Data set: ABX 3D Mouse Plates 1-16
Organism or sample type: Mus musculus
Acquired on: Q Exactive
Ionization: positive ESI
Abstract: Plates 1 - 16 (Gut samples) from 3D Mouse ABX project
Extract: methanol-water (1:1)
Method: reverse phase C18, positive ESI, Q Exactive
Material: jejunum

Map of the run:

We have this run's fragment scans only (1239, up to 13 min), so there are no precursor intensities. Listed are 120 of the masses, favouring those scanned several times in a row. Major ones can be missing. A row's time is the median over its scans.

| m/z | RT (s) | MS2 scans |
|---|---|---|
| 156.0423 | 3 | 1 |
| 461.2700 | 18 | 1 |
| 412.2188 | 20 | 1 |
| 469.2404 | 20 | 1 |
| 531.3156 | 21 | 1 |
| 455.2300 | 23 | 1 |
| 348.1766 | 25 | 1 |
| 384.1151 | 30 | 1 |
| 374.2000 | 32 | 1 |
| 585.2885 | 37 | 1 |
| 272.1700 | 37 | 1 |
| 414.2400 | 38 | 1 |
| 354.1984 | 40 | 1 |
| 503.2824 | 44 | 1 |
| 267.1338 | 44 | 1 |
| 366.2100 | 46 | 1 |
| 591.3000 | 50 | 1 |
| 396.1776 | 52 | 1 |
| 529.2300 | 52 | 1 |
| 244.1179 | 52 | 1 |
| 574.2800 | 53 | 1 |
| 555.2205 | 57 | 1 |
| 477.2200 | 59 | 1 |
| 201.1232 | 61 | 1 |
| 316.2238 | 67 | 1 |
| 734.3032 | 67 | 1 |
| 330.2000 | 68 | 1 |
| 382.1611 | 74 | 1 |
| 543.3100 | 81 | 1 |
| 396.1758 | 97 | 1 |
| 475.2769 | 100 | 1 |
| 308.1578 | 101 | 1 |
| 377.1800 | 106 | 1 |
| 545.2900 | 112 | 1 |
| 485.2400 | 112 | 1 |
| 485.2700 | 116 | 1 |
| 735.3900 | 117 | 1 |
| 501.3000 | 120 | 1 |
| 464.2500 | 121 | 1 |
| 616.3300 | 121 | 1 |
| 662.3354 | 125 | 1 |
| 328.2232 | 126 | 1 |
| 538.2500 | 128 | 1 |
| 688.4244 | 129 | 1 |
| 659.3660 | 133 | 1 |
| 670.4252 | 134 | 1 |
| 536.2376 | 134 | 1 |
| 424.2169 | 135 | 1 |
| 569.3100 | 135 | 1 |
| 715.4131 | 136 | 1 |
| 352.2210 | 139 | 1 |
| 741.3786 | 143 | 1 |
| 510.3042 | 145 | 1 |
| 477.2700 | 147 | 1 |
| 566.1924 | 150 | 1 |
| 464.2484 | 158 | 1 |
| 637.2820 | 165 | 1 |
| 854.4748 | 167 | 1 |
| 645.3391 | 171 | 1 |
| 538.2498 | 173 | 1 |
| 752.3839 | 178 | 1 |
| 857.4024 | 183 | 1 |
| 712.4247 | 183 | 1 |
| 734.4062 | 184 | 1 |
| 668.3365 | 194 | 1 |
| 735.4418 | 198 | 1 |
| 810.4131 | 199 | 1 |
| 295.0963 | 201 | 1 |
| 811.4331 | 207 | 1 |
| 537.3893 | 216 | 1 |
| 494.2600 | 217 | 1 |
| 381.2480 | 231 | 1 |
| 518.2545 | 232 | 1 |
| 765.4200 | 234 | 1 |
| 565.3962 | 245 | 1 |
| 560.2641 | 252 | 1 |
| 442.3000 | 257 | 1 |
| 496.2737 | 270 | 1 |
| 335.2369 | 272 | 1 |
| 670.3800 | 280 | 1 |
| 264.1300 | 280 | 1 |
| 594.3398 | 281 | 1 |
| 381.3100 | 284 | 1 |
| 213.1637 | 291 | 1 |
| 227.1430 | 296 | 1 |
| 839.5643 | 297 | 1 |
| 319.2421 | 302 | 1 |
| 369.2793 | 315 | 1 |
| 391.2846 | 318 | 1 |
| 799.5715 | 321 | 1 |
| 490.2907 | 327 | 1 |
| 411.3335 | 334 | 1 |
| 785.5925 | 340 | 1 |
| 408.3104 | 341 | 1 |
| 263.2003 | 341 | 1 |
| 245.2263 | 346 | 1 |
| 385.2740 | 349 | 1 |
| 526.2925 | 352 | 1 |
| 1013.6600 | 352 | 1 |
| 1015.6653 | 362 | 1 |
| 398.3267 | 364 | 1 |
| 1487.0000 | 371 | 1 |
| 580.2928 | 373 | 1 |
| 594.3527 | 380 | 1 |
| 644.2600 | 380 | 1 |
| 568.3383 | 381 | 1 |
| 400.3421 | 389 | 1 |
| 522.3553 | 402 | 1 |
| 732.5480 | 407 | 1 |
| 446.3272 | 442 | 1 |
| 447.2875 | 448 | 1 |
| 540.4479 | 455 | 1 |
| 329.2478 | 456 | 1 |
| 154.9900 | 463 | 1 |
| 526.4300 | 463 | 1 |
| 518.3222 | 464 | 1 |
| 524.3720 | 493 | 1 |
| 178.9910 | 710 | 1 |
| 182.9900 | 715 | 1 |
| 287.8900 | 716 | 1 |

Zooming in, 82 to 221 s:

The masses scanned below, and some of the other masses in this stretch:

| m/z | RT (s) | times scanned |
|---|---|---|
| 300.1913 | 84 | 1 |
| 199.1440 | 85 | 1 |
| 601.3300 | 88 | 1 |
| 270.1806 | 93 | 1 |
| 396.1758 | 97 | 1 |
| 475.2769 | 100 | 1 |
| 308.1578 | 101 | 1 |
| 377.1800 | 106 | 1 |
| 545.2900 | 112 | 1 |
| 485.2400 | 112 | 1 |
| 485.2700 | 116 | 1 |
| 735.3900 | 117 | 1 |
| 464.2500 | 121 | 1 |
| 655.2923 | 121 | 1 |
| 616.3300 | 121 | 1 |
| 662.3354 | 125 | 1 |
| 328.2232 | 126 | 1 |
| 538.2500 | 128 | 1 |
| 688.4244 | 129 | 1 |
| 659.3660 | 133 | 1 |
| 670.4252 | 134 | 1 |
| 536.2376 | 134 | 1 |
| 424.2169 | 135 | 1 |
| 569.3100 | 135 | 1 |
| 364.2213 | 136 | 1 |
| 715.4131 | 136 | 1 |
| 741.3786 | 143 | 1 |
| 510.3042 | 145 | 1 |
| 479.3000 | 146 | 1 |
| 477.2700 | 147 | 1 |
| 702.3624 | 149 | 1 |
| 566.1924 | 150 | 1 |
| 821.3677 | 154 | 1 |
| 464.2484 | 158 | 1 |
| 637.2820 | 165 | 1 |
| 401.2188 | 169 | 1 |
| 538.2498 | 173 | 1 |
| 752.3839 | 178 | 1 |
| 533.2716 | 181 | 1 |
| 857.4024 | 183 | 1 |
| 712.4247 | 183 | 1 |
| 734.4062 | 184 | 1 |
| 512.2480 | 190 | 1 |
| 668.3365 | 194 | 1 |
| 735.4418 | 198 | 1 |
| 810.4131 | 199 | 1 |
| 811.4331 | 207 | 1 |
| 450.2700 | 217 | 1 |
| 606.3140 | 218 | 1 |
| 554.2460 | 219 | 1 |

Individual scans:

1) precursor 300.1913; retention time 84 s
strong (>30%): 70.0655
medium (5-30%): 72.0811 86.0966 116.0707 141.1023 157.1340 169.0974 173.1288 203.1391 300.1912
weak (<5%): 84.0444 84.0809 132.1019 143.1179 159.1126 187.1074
C14H26N3O4+; most likely C14H25N3O4 as [M+H]+. No structure assigned.
Chance of each structure for C14H25N3O4 [M+H]+:
  Ala-Ile-Pro, CCC(C)C(NC(=O)C(C)N)C(=O)N1CCCC1C(=O)O (21%)
  Ala-Leu-Pro, CC(C)CC(NC(=O)C(C)N)C(=O)N1CCCC1C(=O)O (7%)
  not listed (72%)
Peak assignments:
  300.1912 = C14H26N3O4+ (precursor)
  203.1391 = C9H19N2O3+
  187.1074 = C8H15N2O3+
  173.1288 = C8H17N2O2+
  169.0974 = C8H13N2O2+
  157.1340 = C8H17N2O+
  141.1023 = C7H13N2O+
  116.0707 = C5H10NO2+
  86.0966 = C5H12N+
  84.0809 = C5H10N+
  72.0811 = C4H10N+
  70.0655 = C4H8N+

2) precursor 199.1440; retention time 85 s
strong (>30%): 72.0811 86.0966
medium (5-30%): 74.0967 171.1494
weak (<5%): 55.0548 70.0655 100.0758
Composition C10H19N2O2+; not identified further.
Peak assignments:
  171.1494 = C9H19N2O+
  100.0758 = C5H10NO+
  86.0966 = C5H12N+
  74.0967 = C4H12N+
  72.0811 = C4H10N+

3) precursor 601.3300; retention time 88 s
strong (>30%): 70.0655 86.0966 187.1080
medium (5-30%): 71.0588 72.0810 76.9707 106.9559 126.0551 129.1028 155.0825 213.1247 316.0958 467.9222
Tentative composition C25H45N8O9+. This ion alone may not settle the call.
Peak assignments:
  187.1080 = C8H15N2O3+
  155.0825 = C7H11N2O2+
  126.0551 = C6H8NO2+
  86.0966 = C5H12N+
  72.0810 = C4H10N+
  70.0655 = C4H8N+

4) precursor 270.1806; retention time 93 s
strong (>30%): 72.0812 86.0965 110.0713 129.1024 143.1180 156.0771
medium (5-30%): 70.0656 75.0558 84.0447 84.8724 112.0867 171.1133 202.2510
Formula candidates: C13H24N3O3+, score 0.60. The first would be C13H23N3O3 as [M+H]+. Under C13H24N3O3+: fragment formulas: 171.1133 C8H15N2O2+, 156.0771 C6H10N3O2+, 143.1180 C7H15N2O+, 112.0867 C5H10N3+, 110.0713 C5H8N3+, 86.0965 C5H12N+, 84.0447 C4H6NO+, 75.0558 C2H7N2O+, 72.0812 C4H10N+, 70.0656 C4H8N+. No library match.

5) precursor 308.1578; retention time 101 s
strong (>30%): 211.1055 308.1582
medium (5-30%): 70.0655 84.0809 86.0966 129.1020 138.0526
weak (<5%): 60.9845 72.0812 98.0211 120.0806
C13H23N3NaO4+; most likely C13H23N3O4 as [M+Na]+. No structure assigned.
Peak assignments:
  308.1582 = C13H23N3NaO4+ (precursor)
  211.1055 = C8H16N2NaO3+
  138.0526 = C5H9NNaO2+
  120.0806 = C8H10N+
  86.0966 = C5H12N+
  84.0809 = C5H10N+
  72.0812 = C4H10N+
  70.0655 = C4H8N+

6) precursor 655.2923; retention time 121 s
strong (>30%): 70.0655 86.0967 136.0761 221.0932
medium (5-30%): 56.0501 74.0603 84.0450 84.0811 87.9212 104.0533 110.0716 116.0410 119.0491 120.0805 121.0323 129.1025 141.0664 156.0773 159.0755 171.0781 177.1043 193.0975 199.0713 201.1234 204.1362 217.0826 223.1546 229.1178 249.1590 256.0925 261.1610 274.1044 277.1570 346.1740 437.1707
C28H43N6O12+; most likely C28H42N6O12 as [M+H]+. No structure assigned. Likely class: Polypeptides.
Peak assignments:
  274.1044 = C10H16N3O6+
  261.1610 = C15H21N2O2+
  256.0925 = C10H14N3O5+
  229.1178 = C10H17N2O4+
  221.0932 = C11H13N2O3+
  201.1234 = C9H17N2O3+
  199.0713 = C8H11N2O4+
  193.0975 = C10H13N2O2+
  156.0773 = C6H10N3O2+
  141.0664 = C6H9N2O2+
  136.0761 = C8H10NO+
  120.0805 = C8H10N+
  119.0491 = C8H7O+
  110.0716 = C5H8N3+
  86.0967 = C5H12N+
  84.0811 = C5H10N+
  84.0450 = C4H6NO+
  74.0603 = C3H8NO+
  70.0655 = C4H8N+
  56.0501 = C3H6N+

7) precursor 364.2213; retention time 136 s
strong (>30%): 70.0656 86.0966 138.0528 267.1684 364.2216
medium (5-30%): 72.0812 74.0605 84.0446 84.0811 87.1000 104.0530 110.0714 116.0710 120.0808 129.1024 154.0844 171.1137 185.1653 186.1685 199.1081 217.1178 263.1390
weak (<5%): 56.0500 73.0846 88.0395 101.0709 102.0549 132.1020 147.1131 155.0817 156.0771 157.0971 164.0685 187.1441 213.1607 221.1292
C17H31N3NaO4+; most likely C17H31N3O4 as [M+Na]+. No structure assigned.
Chance of each structure for C17H31N3O4 [M+Na]+:
  Ile-Leu-Pro, CCC(C)C(N)C(=O)NC(CC(C)C)C(=O)N1CCCC1C(=O)O (6%)
  Ile-Ile-Pro, CCC(C)C(N)C(=O)NC(C(=O)N1CCCC1C(=O)O)C(C)CC (5%)
  not listed (89%)
Peak assignments:
  364.2216 = C17H31N3NaO4+ (precursor)
  267.1684 = C12H24N2NaO3+
  263.1390 = C14H19N2O3+
  221.1292 = C12H17N2O2+
  217.1178 = C9H17N2O4+
  199.1081 = C9H15N2O3+
  185.1653 = C10H21N2O+
  164.0685 = C7H11NNaO2+
  157.0971 = C7H13N2O2+
  156.0771 = C6H10N3O2+
  154.0844 = C6H13NNaO2+
  147.1131 = C6H15N2O2+
  138.0528 = C5H9NNaO2+
  120.0808 = C8H10N+
  116.0710 = C5H10NO2+
  110.0714 = C5H8N3+
  102.0549 = C4H8NO2+
  101.0709 = C4H9N2O+
  86.0966 = C5H12N+
  84.0811 = C5H10N+
  84.0446 = C4H6NO+
  74.0605 = C3H8NO+
  72.0812 = C4H10N+
  70.0656 = C4H8N+

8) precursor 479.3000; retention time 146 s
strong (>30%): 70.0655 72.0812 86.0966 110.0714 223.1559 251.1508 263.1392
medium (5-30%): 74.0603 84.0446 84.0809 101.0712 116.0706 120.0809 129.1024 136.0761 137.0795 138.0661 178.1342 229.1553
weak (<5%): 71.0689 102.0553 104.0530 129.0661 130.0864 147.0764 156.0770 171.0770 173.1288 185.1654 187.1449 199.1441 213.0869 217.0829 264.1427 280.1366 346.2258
C23H39N6O5+; most likely C23H38N6O5 as [M+H]+. No structure assigned. Likely class: Polypeptides.
Peak assignments:
  263.1392 = C14H19N2O3+
  251.1508 = C12H19N4O2+
  229.1553 = C11H21N2O3+
  223.1559 = C11H19N4O+
  199.1441 = C10H19N2O2+
  185.1654 = C10H21N2O+
  178.1342 = C10H16N3+
  173.1288 = C8H17N2O2+
  156.0770 = C6H10N3O2+
  147.0764 = C5H11N2O3+
  138.0661 = C6H8N3O+
  136.0761 = C8H10NO+
  129.0661 = C5H9N2O2+
  120.0809 = C8H10N+
  116.0706 = C5H10NO2+
  110.0714 = C5H8N3+
  101.0712 = C4H9N2O+
  86.0966 = C5H12N+
  84.0809 = C5H10N+
  84.0446 = C4H6NO+
  74.0603 = C3H8NO+
  72.0812 = C4H10N+
  70.0655 = C4H8N+

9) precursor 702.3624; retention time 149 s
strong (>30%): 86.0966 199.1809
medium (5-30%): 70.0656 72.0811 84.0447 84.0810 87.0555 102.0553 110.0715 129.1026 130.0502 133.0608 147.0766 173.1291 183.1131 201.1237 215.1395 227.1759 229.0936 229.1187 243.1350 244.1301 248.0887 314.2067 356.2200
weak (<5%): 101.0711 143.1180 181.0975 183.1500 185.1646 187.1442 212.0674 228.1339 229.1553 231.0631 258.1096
Low-mass fragments fit 173.1291 C8H17N2O2+, 147.0766 C5H11N2O3+, 130.0502 C5H8NO3+, 110.0715 C5H8N3+, 102.0553 C4H8NO2+, 87.0555 C3H7N2O+, 86.0966 C5H12N+, 84.0810 C5H10N+, 84.0447 C4H6NO+, 72.0811 C4H10N+, 70.0656 C4H8N+. Possible markers: 70.0656 (proline immonium). No formula scored well. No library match.

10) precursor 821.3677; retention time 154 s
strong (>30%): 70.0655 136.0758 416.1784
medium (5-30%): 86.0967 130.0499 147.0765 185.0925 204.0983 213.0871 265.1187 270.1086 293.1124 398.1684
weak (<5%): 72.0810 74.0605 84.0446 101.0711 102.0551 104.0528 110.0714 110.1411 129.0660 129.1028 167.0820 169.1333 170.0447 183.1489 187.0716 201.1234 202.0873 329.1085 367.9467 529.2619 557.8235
C36H53N8O14+; most likely C36H52N8O14 as [M+H]+. No structure assigned.
Peak assignments:
  416.1784 = C16H26N5O8+
  398.1684 = C16H24N5O7+
  293.1124 = C12H15N5O4+•
  270.1086 = C11H16N3O5+
  265.1187 = C13H17N2O4+
  213.0871 = C9H13N2O4+
  204.0983 = C7H14N3O4+
  202.0873 = C12H12NO2+
  185.0925 = C8H13N2O3+
  147.0765 = C5H11N2O3+
  136.0758 = C8H10NO+
  130.0499 = C5H8NO3+
  86.0967 = C5H12N+
  84.0446 = C4H6NO+
  70.0655 = C4H8N+

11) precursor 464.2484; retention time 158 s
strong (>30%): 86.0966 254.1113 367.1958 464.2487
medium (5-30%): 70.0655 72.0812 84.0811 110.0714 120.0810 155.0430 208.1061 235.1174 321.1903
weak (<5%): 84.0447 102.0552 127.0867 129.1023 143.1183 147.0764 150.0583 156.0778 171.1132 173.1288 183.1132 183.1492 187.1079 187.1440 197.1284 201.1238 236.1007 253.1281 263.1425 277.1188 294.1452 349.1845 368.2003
C20H35N5NaO6+; most likely C20H35N5O6 as [M+Na]+. No structure assigned.
Peak assignments:
  464.2487 = C20H35N5NaO6+ (precursor)
  367.1958 = C15H28N4NaO5+
  349.1845 = C15H26N4NaO4+
  321.1903 = C14H26N4NaO3+
  294.1452 = C14H20N3O4+
  277.1188 = C14H17N2O4+
  254.1113 = C9H17N3NaO4+
  253.1281 = C9H18N4NaO3+
  236.1007 = C9H15N3NaO3+
  208.1061 = C8H15N3NaO2+
  201.1238 = C9H17N2O3+
  197.1284 = C10H17N2O2+
  187.1440 = C9H19N2O2+
  187.1079 = C8H15N2O3+
  183.1492 = C10H19N2O+
  183.1132 = C9H15N2O2+
  173.1288 = C8H17N2O2+
  171.1132 = C8H15N2O2+
  155.0430 = C4H8N2NaO3+
  147.0764 = C5H11N2O3+
  143.1183 = C7H15N2O+
  127.0867 = C6H11N2O+
  120.0810 = C8H10N+
  110.0714 = C5H8N3+
  102.0552 = C4H8NO2+
  86.0966 = C5H12N+
  84.0811 = C5H10N+
  84.0447 = C4H6NO+
  72.0812 = C4H10N+
  70.0655 = C4H8N+

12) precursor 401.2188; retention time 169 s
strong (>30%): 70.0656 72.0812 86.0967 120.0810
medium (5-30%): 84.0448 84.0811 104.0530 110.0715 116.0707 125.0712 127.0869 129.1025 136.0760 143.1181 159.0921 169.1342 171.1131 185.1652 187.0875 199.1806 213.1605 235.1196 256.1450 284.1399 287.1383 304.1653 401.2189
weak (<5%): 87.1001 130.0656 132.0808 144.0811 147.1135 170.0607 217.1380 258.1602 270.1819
[M+H]+ of C21H28N4O4; a weak lead is CC(C)C(N)C(=O)NC(Cc1c[nH]c2ccccc12)C(=O)N1CCCC1C(=O)O or something close to it.
Chance of each structure for C21H28N4O4 [M+H]+:
  CC(C)C(N)C(=O)NC(Cc1c[nH]c2ccccc12)C(=O)N1CCCC1C(=O)O (13%)
  not listed (87%)
Peak assignments:
  401.2189 = C21H29N4O4+ (precursor)
  304.1653 = C16H22N3O3+
  287.1383 = C16H19N2O3+
  284.1399 = C16H18N3O2+
  270.1819 = C13H24N3O3+
  258.1602 = C15H20N3O+
  256.1450 = C15H18N3O+
  235.1196 = C11H15N4O2+
  213.1605 = C11H21N2O2+
  199.1806 = C11H23N2O+
  187.0875 = C11H11N2O+
  185.1652 = C10H21N2O+
  171.1131 = C8H15N2O2+
  170.0607 = C11H8NO+
  169.1342 = C9H17N2O+
  159.0921 = C10H11N2+
  147.1135 = C6H15N2O2+
  144.0811 = C10H10N+
  143.1181 = C7H15N2O+
  136.0760 = C8H10NO+
  132.0808 = C9H10N+
  130.0656 = C9H8N+
  127.0869 = C6H11N2O+
  125.0712 = C6H9N2O+
  120.0810 = C8H10N+
  116.0707 = C5H10NO2+
  110.0715 = C5H8N3+
  86.0967 = C5H12N+
  84.0811 = C5H10N+
  84.0448 = C4H6NO+
  72.0812 = C4H10N+
  70.0656 = C4H8N+

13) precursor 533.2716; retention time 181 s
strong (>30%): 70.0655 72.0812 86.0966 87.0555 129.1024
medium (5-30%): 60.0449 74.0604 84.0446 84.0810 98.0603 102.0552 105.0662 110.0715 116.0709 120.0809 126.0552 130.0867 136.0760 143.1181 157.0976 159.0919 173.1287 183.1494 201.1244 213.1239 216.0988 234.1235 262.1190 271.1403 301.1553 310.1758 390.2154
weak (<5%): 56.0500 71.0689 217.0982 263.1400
[M+H]+ of C25H36N6O7; a weak lead is CC(C)C(NC(=O)CN)C(=O)NC(CC(N)=O)C(=O)NC(Cc1ccccc1)C(=O)N1CCCC1C(=O)O or something close to it.
Peak assignments:
  310.1758 = C15H24N3O4+
  301.1553 = C17H21N2O3+
  271.1403 = C11H19N4O4+
  262.1190 = C13H16N3O3+
  234.1235 = C12H16N3O2+
  216.0988 = C8H14N3O4+
  213.1239 = C10H17N2O3+
  201.1244 = C9H17N2O3+
  183.1494 = C10H19N2O+
  173.1287 = C8H17N2O2+
  159.0919 = C10H11N2+
  157.0976 = C7H13N2O2+
  143.1181 = C7H15N2O+
  136.0760 = C8H10NO+
  130.0867 = C6H12NO2+
  126.0552 = C6H8NO2+
  120.0809 = C8H10N+
  116.0709 = C5H10NO2+
  110.0715 = C5H8N3+
  105.0662 = C3H9N2O2+
  102.0552 = C4H8NO2+
  98.0603 = C5H8NO+
  87.0555 = C3H7N2O+
  86.0966 = C5H12N+
  84.0810 = C5H10N+
  84.0446 = C4H6NO+
  74.0604 = C3H8NO+
  72.0812 = C4H10N+
  70.0655 = C4H8N+
  60.0449 = C2H6NO+

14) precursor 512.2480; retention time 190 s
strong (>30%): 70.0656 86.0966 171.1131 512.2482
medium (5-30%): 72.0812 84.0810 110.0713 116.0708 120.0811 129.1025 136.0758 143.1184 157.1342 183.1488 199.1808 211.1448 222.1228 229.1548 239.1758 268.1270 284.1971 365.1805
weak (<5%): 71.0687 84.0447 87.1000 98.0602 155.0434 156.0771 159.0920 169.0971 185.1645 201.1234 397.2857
Low-mass fragments fit 171.1131 C8H15N2O2+, 157.1342 C8H17N2O+, 143.1184 C7H15N2O+, 136.0758 C8H10NO+, 120.0811 C8H10N+, 116.0708 C5H10NO2+, 110.0713 C5H8N3+, 86.0966 C5H12N+, 84.0810 C5H10N+, 72.0812 C4H10N+, 70.0656 C4H8N+. Possible markers: 86.0966 (leucine or isoleucine immonium), 70.0656 (proline immonium). No formula scored well. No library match.

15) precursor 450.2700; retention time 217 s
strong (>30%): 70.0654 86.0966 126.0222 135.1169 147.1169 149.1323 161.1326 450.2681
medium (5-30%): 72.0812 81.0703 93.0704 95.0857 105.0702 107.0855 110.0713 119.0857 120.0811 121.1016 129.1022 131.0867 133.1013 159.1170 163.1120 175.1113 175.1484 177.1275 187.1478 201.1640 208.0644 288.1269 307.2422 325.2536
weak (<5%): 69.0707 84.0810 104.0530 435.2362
Low-mass fragments fit 163.1120 C11H15O+, 161.1326 C12H17+, 159.1170 C12H15+, 149.1323 C11H17+, 147.1169 C11H15+, 135.1169 C10H15+, 133.1013 C10H13+, 121.1016 C9H13+, 120.0811 C8H10N+, 119.0857 C9H11+, 110.0713 C5H8N3+, 107.0855 C8H11+, 105.0702 C8H9+, 95.0857 C7H11+, 93.0704 C7H9+, 86.0966 C5H12N+, 81.0703 C6H9+, 72.0812 C4H10N+, 70.0654 C4H8N+. Possible markers: 120.0811 (phenylalanine immonium), 86.0966 (leucine or isoleucine immonium), 70.0654 (proline immonium). No formula scored well. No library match.

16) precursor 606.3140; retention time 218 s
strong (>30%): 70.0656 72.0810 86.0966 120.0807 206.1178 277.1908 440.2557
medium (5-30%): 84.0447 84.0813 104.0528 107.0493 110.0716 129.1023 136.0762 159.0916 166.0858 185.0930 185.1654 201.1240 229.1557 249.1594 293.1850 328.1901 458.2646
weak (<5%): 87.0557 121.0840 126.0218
C29H44N5O9+; most likely C29H43N5O9 as [M+H]+. No structure assigned. This scan alone may not settle the call.
Peak assignments:
  458.2646 = C25H36N3O5+
  440.2557 = C25H34N3O4+
  277.1908 = C16H25N2O2+
  249.1594 = C14H21N2O2+
  229.1557 = C11H21N2O3+
  206.1178 = C12H16NO2+
  201.1240 = C9H17N2O3+
  185.1654 = C10H21N2O+
  185.0930 = C8H13N2O3+
  166.0858 = C9H12NO2+
  159.0916 = C10H11N2+
  136.0762 = C8H10NO+
  120.0807 = C8H10N+
  110.0716 = C5H8N3+
  107.0493 = C7H7O+
  87.0557 = C3H7N2O+
  86.0966 = C5H12N+
  84.0813 = C5H10N+
  84.0447 = C4H6NO+
  72.0810 = C4H10N+
  70.0656 = C4H8N+

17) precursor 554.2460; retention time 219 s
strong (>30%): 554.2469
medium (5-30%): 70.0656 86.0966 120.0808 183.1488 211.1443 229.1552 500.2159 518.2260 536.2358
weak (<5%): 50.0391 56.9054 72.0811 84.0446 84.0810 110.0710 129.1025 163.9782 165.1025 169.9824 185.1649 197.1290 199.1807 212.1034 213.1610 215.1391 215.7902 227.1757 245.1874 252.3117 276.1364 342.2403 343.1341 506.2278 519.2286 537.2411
Mass differences fit H2O to 536.2358, 2 H2O to 518.2260, 3 H2O to 500.2159. Low-mass fragments fit 120.0808 C8H10N+, 86.0966 C5H12N+, 84.0810 C5H10N+, 72.0811 C4H10N+, 70.0656 C4H8N+. Possible markers: 120.0808 (phenylalanine immonium), 86.0966 (leucine or isoleucine immonium), 70.0656 (proline immonium). No formula scored well. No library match.

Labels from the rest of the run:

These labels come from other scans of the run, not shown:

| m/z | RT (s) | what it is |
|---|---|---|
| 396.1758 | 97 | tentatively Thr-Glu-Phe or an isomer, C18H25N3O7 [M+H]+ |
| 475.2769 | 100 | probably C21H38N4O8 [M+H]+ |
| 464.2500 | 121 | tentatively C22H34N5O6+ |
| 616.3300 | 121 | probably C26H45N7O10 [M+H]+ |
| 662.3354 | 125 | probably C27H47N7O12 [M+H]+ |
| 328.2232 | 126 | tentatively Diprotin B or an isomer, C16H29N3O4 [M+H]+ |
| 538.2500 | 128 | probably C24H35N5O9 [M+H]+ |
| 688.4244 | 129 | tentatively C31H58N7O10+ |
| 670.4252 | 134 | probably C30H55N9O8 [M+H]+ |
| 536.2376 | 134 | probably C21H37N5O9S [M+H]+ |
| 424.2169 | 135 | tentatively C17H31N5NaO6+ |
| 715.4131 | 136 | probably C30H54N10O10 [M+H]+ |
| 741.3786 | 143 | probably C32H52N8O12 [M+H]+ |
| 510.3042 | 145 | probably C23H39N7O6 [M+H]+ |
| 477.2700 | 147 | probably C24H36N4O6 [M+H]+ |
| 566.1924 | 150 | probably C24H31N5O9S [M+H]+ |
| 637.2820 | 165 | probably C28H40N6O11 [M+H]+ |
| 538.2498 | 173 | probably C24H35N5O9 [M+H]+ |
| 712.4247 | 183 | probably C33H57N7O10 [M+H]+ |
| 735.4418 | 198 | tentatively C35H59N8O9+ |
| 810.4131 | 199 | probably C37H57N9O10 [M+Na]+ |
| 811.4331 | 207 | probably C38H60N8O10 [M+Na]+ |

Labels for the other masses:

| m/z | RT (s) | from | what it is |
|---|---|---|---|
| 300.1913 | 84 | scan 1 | probably C14H25N3O4 [M+H]+ |
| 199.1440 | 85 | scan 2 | C10H19N2O2+ |
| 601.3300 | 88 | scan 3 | tentatively C25H45N8O9+ |
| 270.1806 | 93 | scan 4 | unknown |
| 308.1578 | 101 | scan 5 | probably C13H23N3O4 [M+Na]+ |
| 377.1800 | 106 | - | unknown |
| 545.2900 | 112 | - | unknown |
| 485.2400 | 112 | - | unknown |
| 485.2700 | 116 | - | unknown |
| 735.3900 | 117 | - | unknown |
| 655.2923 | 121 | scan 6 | probably C28H42N6O12 [M+H]+ |
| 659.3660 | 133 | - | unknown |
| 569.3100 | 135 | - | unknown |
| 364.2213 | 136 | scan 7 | probably C17H31N3O4 [M+Na]+ |
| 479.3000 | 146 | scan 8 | probably C23H38N6O5 [M+H]+ |
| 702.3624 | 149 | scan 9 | unknown |
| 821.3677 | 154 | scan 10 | probably C36H52N8O14 [M+H]+ |
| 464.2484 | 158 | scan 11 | probably C20H35N5O6 [M+Na]+ |
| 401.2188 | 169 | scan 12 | tentatively CC(C)C(N)C(=O)NC(Cc1c[nH]c2ccccc12)C(=O)N1CCCC1C(=O)O or an isomer, C21H28N4O4 [M+H]+ |
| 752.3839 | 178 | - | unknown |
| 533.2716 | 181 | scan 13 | tentatively CC(C)C(NC(=O)CN)C(=O)NC(CC(N)=O)C(=O)NC(Cc1ccccc1)C(=O)N1CCCC1C(=O)O or an isomer, C25H36N6O7 [M+H]+ |
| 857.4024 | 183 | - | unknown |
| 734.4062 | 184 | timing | probably [M+Na]+ of the molecule that gives 712.4247 (C33H57N7O10) |
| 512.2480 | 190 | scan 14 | unknown |
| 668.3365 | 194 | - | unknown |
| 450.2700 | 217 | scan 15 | unknown |
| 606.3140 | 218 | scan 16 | probably C29H43N5O9 [M+H]+ |
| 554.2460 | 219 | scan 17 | unknown |

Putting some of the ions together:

- At 183 s, 2 masses probably come from one molecule, C33H57N7O10: 712.4247 [M+H]+ and 734.4062 [M+Na]+.